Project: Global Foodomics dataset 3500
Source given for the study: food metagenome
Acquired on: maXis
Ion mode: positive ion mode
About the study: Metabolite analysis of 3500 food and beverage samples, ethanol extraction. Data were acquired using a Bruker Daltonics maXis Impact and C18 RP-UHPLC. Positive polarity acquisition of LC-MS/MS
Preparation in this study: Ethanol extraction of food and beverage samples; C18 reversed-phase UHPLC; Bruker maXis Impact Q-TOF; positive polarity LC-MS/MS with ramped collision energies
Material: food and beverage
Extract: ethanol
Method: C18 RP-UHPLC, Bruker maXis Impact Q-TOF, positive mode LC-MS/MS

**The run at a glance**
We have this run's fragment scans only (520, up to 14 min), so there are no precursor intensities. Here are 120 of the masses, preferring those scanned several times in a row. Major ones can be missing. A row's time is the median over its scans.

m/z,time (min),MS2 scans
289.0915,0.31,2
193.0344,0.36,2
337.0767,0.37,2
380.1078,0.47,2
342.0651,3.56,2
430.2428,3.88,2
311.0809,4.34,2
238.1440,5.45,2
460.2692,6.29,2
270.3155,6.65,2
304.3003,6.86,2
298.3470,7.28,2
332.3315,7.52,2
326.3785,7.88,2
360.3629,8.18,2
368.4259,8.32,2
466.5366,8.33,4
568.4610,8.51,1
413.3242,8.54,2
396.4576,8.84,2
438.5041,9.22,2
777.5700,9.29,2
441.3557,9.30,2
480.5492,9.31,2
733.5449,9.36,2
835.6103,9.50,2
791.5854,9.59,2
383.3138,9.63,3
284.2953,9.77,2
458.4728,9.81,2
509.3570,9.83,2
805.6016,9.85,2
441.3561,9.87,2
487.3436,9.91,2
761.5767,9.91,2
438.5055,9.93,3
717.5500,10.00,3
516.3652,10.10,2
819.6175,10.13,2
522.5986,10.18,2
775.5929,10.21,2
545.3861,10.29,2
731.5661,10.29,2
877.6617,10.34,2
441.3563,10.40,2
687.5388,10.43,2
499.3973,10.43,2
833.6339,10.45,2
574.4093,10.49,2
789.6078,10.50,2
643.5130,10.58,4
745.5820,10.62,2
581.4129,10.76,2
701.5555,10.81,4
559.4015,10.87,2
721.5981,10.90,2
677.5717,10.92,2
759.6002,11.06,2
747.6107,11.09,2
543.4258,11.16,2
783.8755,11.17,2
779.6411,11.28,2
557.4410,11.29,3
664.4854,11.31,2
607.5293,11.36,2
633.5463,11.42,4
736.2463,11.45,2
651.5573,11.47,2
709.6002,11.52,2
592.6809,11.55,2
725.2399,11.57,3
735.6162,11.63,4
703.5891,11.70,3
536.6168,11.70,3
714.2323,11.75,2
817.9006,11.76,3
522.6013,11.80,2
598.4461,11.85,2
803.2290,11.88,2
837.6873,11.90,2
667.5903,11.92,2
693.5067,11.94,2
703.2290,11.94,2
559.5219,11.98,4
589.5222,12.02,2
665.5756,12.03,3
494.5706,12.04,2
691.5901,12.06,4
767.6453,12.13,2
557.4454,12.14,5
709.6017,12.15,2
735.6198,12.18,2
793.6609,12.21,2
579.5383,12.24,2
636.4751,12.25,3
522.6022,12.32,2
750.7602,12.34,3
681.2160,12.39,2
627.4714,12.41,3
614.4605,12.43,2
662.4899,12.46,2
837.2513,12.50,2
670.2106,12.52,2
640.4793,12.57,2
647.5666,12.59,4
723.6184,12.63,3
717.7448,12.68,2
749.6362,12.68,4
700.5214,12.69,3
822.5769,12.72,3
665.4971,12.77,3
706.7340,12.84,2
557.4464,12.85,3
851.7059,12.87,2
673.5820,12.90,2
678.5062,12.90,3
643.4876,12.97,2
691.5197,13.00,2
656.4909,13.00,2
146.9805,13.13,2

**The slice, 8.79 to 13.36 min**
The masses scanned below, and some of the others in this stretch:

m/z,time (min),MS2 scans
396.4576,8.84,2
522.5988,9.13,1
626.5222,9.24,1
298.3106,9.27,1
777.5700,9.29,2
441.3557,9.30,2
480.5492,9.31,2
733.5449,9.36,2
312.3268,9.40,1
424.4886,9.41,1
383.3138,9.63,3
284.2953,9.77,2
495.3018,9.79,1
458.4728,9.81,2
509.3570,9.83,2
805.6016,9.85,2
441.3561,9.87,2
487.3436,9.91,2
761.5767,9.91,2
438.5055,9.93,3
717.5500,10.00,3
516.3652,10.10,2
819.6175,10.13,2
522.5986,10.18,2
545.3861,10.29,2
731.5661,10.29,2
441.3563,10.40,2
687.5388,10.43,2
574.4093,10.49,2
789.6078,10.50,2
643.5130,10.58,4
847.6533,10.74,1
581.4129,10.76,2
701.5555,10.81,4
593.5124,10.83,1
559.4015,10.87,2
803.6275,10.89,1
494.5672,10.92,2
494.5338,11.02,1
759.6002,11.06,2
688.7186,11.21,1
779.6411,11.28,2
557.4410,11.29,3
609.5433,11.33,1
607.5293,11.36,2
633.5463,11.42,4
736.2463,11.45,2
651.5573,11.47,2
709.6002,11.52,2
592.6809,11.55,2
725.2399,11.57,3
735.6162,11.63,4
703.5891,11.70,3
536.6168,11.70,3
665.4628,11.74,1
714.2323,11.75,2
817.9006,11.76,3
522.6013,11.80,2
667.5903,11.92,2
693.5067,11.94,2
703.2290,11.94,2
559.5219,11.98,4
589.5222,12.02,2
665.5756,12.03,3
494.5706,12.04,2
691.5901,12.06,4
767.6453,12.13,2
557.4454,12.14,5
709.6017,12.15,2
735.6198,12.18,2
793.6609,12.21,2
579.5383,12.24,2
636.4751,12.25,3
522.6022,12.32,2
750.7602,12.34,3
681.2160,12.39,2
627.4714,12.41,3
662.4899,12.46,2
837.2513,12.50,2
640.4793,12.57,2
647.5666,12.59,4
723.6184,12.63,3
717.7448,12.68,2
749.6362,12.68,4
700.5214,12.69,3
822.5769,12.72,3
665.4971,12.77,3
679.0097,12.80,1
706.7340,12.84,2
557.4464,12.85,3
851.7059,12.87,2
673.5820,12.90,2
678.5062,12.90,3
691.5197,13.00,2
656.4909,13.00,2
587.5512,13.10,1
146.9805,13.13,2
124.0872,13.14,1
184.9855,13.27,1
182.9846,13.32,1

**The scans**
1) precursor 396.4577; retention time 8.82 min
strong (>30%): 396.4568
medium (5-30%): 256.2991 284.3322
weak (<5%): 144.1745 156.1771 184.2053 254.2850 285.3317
[M]+ of C27H58N; a weak lead is decyl-methyl-dioctylazanium, CCCCCCCCCC[N+](C)(CCCCCCCC)CCCCCCCC or something close to it.
Assigned peaks: 144.1745: C9H22N+; 184.2053: C12H26N+; 254.2850: C17H36N+ (loss of C10H22); 256.2991: C17H38N+ (loss of C10H20); 284.3322: C19H42N+ (loss of C8H16); 396.4568: precursor

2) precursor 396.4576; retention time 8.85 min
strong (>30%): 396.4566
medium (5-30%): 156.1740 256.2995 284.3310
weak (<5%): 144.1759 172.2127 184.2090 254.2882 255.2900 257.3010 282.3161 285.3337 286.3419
[M]+ of C27H58N; a weak lead is decyl-methyl-dioctylazanium, CCCCCCCCCC[N+](C)(CCCCCCCC)CCCCCCCC or something close to it.
Assigned peaks: 156.1740: C10H22N+; 256.2995: C17H38N+ (loss of C10H20); 282.3161: C19H40N+ (loss of C8H18); 284.3310: C19H42N+ (loss of C8H16); 396.4566: precursor

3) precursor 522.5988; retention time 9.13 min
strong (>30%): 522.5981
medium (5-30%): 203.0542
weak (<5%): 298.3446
Tentative composition C36H76N+. A better scan would help confirm this.

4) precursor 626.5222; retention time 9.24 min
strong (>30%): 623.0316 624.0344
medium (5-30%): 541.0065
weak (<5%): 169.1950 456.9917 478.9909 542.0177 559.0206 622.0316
Tentative composition C33H72NO9+. Much of the strong signal is not assigned to this ion.

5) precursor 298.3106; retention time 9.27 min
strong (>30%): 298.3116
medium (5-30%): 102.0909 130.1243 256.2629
Likely formula C19H39NO ([M+H]+, ion C19H40NO+).
Chance of each structure for C19H39NO [M+H]+: Hexadecanoic acid propylamide, CCCCCCCCCCCCCCCC(=O)NCCC 22%; Palmitoylisopropylamide, CCCCCCCCCCCCCCCC(=O)NC(C)C 8%; N-tetradecylpentanamide, CCCCCCCCCCCCCCNC(=O)CCCC 5%; none of these 65%
Assigned peaks: 102.0909: C5H12NO+ (loss of C14H28); 256.2629: C16H34NO+ (loss of C3H6); 298.3116: precursor

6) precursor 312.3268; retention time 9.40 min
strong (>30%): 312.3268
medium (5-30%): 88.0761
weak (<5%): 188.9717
Likely formula C20H41NO ([M+H]+, ion C20H42NO+). A better scan would help confirm this.
Assigned peaks: 88.0761: C4H10NO+; 312.3268: precursor

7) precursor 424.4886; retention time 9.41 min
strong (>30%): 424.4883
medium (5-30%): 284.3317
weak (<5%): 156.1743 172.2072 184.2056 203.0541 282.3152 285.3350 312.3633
Likely formula C29H62N ([M]+, ion C29H62N+).
Chance of each structure for C29H62N [M]+: didecyl-methyl-octylazanium, CCCCCCCCCC[N+](C)(CCCCCCCC)CCCCCCCCCC 45%; none of these 55%
Assigned peaks: 156.1743: C10H22N+; 184.2056: C12H26N+; 282.3152: C19H40N+ (loss of C10H22); 284.3317: C19H42N+ (loss of C10H20); 312.3633: C21H46N+ (loss of C8H16); 424.4883: precursor

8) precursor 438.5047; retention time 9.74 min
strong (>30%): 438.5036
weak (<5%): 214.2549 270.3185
Tentative composition C30H64N+.

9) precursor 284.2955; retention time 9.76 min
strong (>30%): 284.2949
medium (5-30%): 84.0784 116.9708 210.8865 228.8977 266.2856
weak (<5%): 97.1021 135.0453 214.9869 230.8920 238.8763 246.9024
Tentative composition C18H38NO+.

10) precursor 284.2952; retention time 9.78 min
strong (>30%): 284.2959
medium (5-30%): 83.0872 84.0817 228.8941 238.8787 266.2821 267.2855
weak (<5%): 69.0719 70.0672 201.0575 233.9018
Ion formula C18H38NO+; adduct and structure open. A better scan would help confirm this.

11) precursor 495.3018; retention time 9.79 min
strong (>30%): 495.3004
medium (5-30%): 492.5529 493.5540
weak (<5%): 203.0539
Ion formula C29H45NaO3P+; adduct and structure open. This ion alone may not settle the call.

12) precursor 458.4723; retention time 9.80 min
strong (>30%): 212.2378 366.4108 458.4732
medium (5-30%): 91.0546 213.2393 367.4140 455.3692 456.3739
Likely benzyl-didodecyl-methylazanium, CCCCCCCCCCCC[N+](C)(CCCCCCCCCCCC)Cc1ccccc1 or a close isomer (C32H60N, [M]+).
Assigned peaks: 91.0546: C7H7+; 212.2378: C14H30N+; 366.4108: C25H52N+ (loss of C7H8); 458.4732: precursor

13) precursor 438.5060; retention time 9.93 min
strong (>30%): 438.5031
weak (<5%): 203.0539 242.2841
Tentative composition C30H64N+. A better scan would help confirm this.

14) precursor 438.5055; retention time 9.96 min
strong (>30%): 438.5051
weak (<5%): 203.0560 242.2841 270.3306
[M]+ of C30H64N; a weak lead is Dimethyl-ditetradecylammonium, CCCCCCCCCCCCCC[N+](C)(C)CCCCCCCCCCCCCC or something close to it.

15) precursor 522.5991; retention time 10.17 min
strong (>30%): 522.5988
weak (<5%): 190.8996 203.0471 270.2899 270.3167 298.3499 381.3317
Tentative composition C36H76N+.

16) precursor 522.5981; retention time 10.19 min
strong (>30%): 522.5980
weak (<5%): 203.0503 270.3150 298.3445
Ion formula C36H76N+; adduct and structure open.

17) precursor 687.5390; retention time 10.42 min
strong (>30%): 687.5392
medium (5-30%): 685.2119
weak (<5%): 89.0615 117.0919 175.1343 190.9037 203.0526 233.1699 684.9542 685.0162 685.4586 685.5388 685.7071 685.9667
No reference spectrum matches. No formula scored well. Fragments with one fitting formula: 117.0919 C6H13O2+.

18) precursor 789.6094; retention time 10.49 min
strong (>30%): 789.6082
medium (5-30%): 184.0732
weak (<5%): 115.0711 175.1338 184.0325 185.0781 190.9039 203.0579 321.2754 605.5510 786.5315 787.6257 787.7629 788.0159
Tentative composition C43H86N2O8P+. This ion alone may not settle the call.
Assigned peaks: 175.1338: C9H19O3+; 184.0732: C5H15NO4P+; 203.0579: C7H12N2O3P+; 321.2754: C16H37N2O4+; 789.6082: precursor

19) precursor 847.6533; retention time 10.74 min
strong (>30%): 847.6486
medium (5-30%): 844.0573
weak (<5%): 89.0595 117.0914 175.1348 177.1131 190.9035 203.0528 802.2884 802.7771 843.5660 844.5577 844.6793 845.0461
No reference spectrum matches. No formula scored well. Fragments with one fitting formula: 117.0914 C6H13O2+, 89.0595 C4H9O2+. Possible markers: 89.0595 (polyethylene glycol unit).

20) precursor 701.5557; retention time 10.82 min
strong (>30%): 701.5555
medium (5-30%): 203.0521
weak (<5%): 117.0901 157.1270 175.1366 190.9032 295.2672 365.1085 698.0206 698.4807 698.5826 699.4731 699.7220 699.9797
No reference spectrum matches. No formula scored well.

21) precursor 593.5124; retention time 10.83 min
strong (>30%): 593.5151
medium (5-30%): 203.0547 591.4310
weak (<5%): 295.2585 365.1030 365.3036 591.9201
Tentative composition C37H69O5+. A better scan would help confirm this.

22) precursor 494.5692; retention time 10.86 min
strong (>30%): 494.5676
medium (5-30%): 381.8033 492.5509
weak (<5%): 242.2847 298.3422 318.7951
Likely inorganic or metal-containing ion.

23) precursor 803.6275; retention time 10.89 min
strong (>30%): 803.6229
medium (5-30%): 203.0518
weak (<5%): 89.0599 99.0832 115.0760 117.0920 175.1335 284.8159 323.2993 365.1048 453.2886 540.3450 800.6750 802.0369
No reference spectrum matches. No formula scored well. Fragments with one fitting formula: 117.0920 C6H13O2+, 115.0760 C6H11O2+, 89.0599 C4H9O2+. Possible markers: 89.0599 (polyethylene glycol unit).

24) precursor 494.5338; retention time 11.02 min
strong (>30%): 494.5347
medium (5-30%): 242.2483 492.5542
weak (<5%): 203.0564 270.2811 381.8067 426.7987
Likely inorganic or metal-containing ion. A better scan would help confirm this.

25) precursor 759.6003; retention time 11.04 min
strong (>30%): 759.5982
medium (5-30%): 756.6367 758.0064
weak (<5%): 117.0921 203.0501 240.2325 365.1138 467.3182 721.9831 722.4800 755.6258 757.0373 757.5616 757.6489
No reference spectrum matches. No formula scored well.

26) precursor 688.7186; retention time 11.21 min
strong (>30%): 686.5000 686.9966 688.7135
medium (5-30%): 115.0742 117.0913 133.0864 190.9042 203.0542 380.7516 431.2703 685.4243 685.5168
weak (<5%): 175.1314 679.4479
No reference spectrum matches. No formula scored well. Fragments with one fitting formula: 133.0864 C6H13O3+, 117.0913 C6H13O2+.

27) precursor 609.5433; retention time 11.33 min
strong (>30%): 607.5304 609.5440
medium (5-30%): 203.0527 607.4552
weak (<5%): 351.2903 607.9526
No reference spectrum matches. Candidate ion formulas, none certain: C38H73O5+ 0.20.

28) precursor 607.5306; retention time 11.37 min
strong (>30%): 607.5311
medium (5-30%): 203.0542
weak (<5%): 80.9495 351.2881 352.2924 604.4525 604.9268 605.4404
Tentative composition C38H71O5+.

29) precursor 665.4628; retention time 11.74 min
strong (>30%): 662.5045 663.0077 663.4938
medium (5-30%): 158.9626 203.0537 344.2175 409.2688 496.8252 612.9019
Tentative composition C42H64O4P+. What was isolated is the M+2 isotope of that ion.

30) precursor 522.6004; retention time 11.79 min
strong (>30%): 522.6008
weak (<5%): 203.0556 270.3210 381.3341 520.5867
Tentative composition C36H76N+. A better scan would help confirm this.

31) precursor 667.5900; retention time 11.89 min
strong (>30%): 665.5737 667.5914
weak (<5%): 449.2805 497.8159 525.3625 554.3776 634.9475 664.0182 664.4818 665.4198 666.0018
Tentative composition C41H79O6+. This ion alone may not settle the call.

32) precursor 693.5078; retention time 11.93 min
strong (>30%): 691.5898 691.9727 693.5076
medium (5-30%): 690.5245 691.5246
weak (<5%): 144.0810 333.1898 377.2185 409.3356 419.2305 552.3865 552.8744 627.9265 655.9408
Likely inorganic or metal-containing ion.

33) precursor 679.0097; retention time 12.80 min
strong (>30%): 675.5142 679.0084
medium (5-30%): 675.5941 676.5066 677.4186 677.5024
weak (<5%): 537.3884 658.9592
Likely inorganic or metal-containing ion.

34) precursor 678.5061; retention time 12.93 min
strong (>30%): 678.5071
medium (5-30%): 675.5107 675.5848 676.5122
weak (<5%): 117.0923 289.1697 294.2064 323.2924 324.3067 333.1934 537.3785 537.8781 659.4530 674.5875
Likely inorganic or metal-containing ion.

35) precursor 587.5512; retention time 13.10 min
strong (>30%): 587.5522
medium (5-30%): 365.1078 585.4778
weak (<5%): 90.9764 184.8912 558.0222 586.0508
Ion formula C36H72N2NaO2+; adduct and structure open. This ion alone may not settle the call.

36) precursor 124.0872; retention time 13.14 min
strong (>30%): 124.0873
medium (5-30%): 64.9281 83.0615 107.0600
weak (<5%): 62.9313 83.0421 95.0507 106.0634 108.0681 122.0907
Ion formula C6H10N3+; adduct and structure open. A better scan would help confirm this.

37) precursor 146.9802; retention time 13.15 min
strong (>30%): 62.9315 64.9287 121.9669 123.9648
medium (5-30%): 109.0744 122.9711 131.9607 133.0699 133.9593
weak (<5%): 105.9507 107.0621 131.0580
Likely inorganic or metal-containing ion.

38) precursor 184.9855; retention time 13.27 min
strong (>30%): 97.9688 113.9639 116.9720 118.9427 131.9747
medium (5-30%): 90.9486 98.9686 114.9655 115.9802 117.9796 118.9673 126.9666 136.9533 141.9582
Likely inorganic or metal-containing ion.

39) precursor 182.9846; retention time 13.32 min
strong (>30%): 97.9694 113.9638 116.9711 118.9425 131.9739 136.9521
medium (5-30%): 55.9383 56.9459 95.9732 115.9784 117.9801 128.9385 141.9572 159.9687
Likely inorganic or metal-containing ion.

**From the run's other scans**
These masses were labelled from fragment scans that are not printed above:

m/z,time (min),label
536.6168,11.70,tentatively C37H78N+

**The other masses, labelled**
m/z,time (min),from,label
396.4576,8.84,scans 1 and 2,"tentatively decyl-methyl-dioctylazanium or an isomer, C27H58N [M]+, usually a lab contaminant"
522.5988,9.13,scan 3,tentatively C36H76N+
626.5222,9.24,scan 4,tentatively C33H72NO9+ (the spectrum may be mixed)
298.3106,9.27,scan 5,probably C19H39NO [M+H]+
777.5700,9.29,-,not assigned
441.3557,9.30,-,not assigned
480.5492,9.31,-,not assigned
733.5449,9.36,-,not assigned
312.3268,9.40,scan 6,probably C20H41NO [M+H]+
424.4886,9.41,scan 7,probably C29H62N [M]+
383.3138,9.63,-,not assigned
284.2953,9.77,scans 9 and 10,tentatively C18H38NO+
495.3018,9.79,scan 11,probably C29H45NaO3P+
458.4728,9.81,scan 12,"likely benzyl-didodecyl-methylazanium or an isomer, C32H60N [M]+, usually a lab contaminant"
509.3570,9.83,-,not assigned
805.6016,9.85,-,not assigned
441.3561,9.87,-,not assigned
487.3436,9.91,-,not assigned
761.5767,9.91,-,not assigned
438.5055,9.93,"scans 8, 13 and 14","tentatively Dimethyl-ditetradecylammonium or an isomer, C30H64N [M]+, usually a lab contaminant"
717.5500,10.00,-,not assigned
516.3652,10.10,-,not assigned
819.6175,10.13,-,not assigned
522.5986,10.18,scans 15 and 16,tentatively C36H76N+
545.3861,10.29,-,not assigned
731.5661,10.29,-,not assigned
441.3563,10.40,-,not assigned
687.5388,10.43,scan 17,not assigned
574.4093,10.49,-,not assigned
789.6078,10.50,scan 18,tentatively C43H86N2O8P+
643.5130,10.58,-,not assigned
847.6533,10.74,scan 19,not assigned
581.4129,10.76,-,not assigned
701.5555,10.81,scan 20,not assigned
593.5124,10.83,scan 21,tentatively C37H69O5+
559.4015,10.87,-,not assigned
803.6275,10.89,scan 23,not assigned
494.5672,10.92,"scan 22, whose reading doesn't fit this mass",not assigned
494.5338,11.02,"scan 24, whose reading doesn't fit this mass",not assigned
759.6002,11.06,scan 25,not assigned
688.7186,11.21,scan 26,not assigned
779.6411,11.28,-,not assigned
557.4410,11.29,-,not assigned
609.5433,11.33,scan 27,not assigned
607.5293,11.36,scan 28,tentatively C38H71O5+
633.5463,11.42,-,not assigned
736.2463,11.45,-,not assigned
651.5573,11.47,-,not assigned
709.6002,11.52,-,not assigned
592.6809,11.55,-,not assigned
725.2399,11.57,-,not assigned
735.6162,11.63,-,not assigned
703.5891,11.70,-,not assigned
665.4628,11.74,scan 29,perhaps an isotope peak of C42H64O4P+
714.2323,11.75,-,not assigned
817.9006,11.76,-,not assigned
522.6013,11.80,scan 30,tentatively C36H76N+
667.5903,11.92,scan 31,tentatively C41H79O6+
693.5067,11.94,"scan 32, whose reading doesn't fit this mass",not assigned
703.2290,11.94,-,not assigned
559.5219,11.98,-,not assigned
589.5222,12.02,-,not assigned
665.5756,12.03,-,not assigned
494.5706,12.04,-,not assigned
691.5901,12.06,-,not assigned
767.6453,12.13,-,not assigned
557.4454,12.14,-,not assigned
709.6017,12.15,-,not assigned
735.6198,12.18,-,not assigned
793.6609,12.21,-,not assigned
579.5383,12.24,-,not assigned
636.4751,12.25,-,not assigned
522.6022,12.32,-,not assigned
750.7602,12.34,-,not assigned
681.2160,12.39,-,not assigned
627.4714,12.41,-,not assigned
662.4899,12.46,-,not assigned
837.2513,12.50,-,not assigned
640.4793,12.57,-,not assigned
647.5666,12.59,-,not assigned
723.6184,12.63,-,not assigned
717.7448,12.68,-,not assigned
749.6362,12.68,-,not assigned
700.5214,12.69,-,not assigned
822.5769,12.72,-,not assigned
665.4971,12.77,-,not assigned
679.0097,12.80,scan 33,probably an inorganic or metal-containing ion
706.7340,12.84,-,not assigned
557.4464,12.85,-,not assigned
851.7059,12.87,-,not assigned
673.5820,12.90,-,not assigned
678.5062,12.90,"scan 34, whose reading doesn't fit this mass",not assigned
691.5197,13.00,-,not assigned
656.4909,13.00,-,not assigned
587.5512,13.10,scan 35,probably C36H72N2NaO2+
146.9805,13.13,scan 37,probably an inorganic or metal-containing ion
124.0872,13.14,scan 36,probably C6H10N3+
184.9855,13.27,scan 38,probably an inorganic or metal-containing ion
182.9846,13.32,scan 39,probably an inorganic or metal-containing ion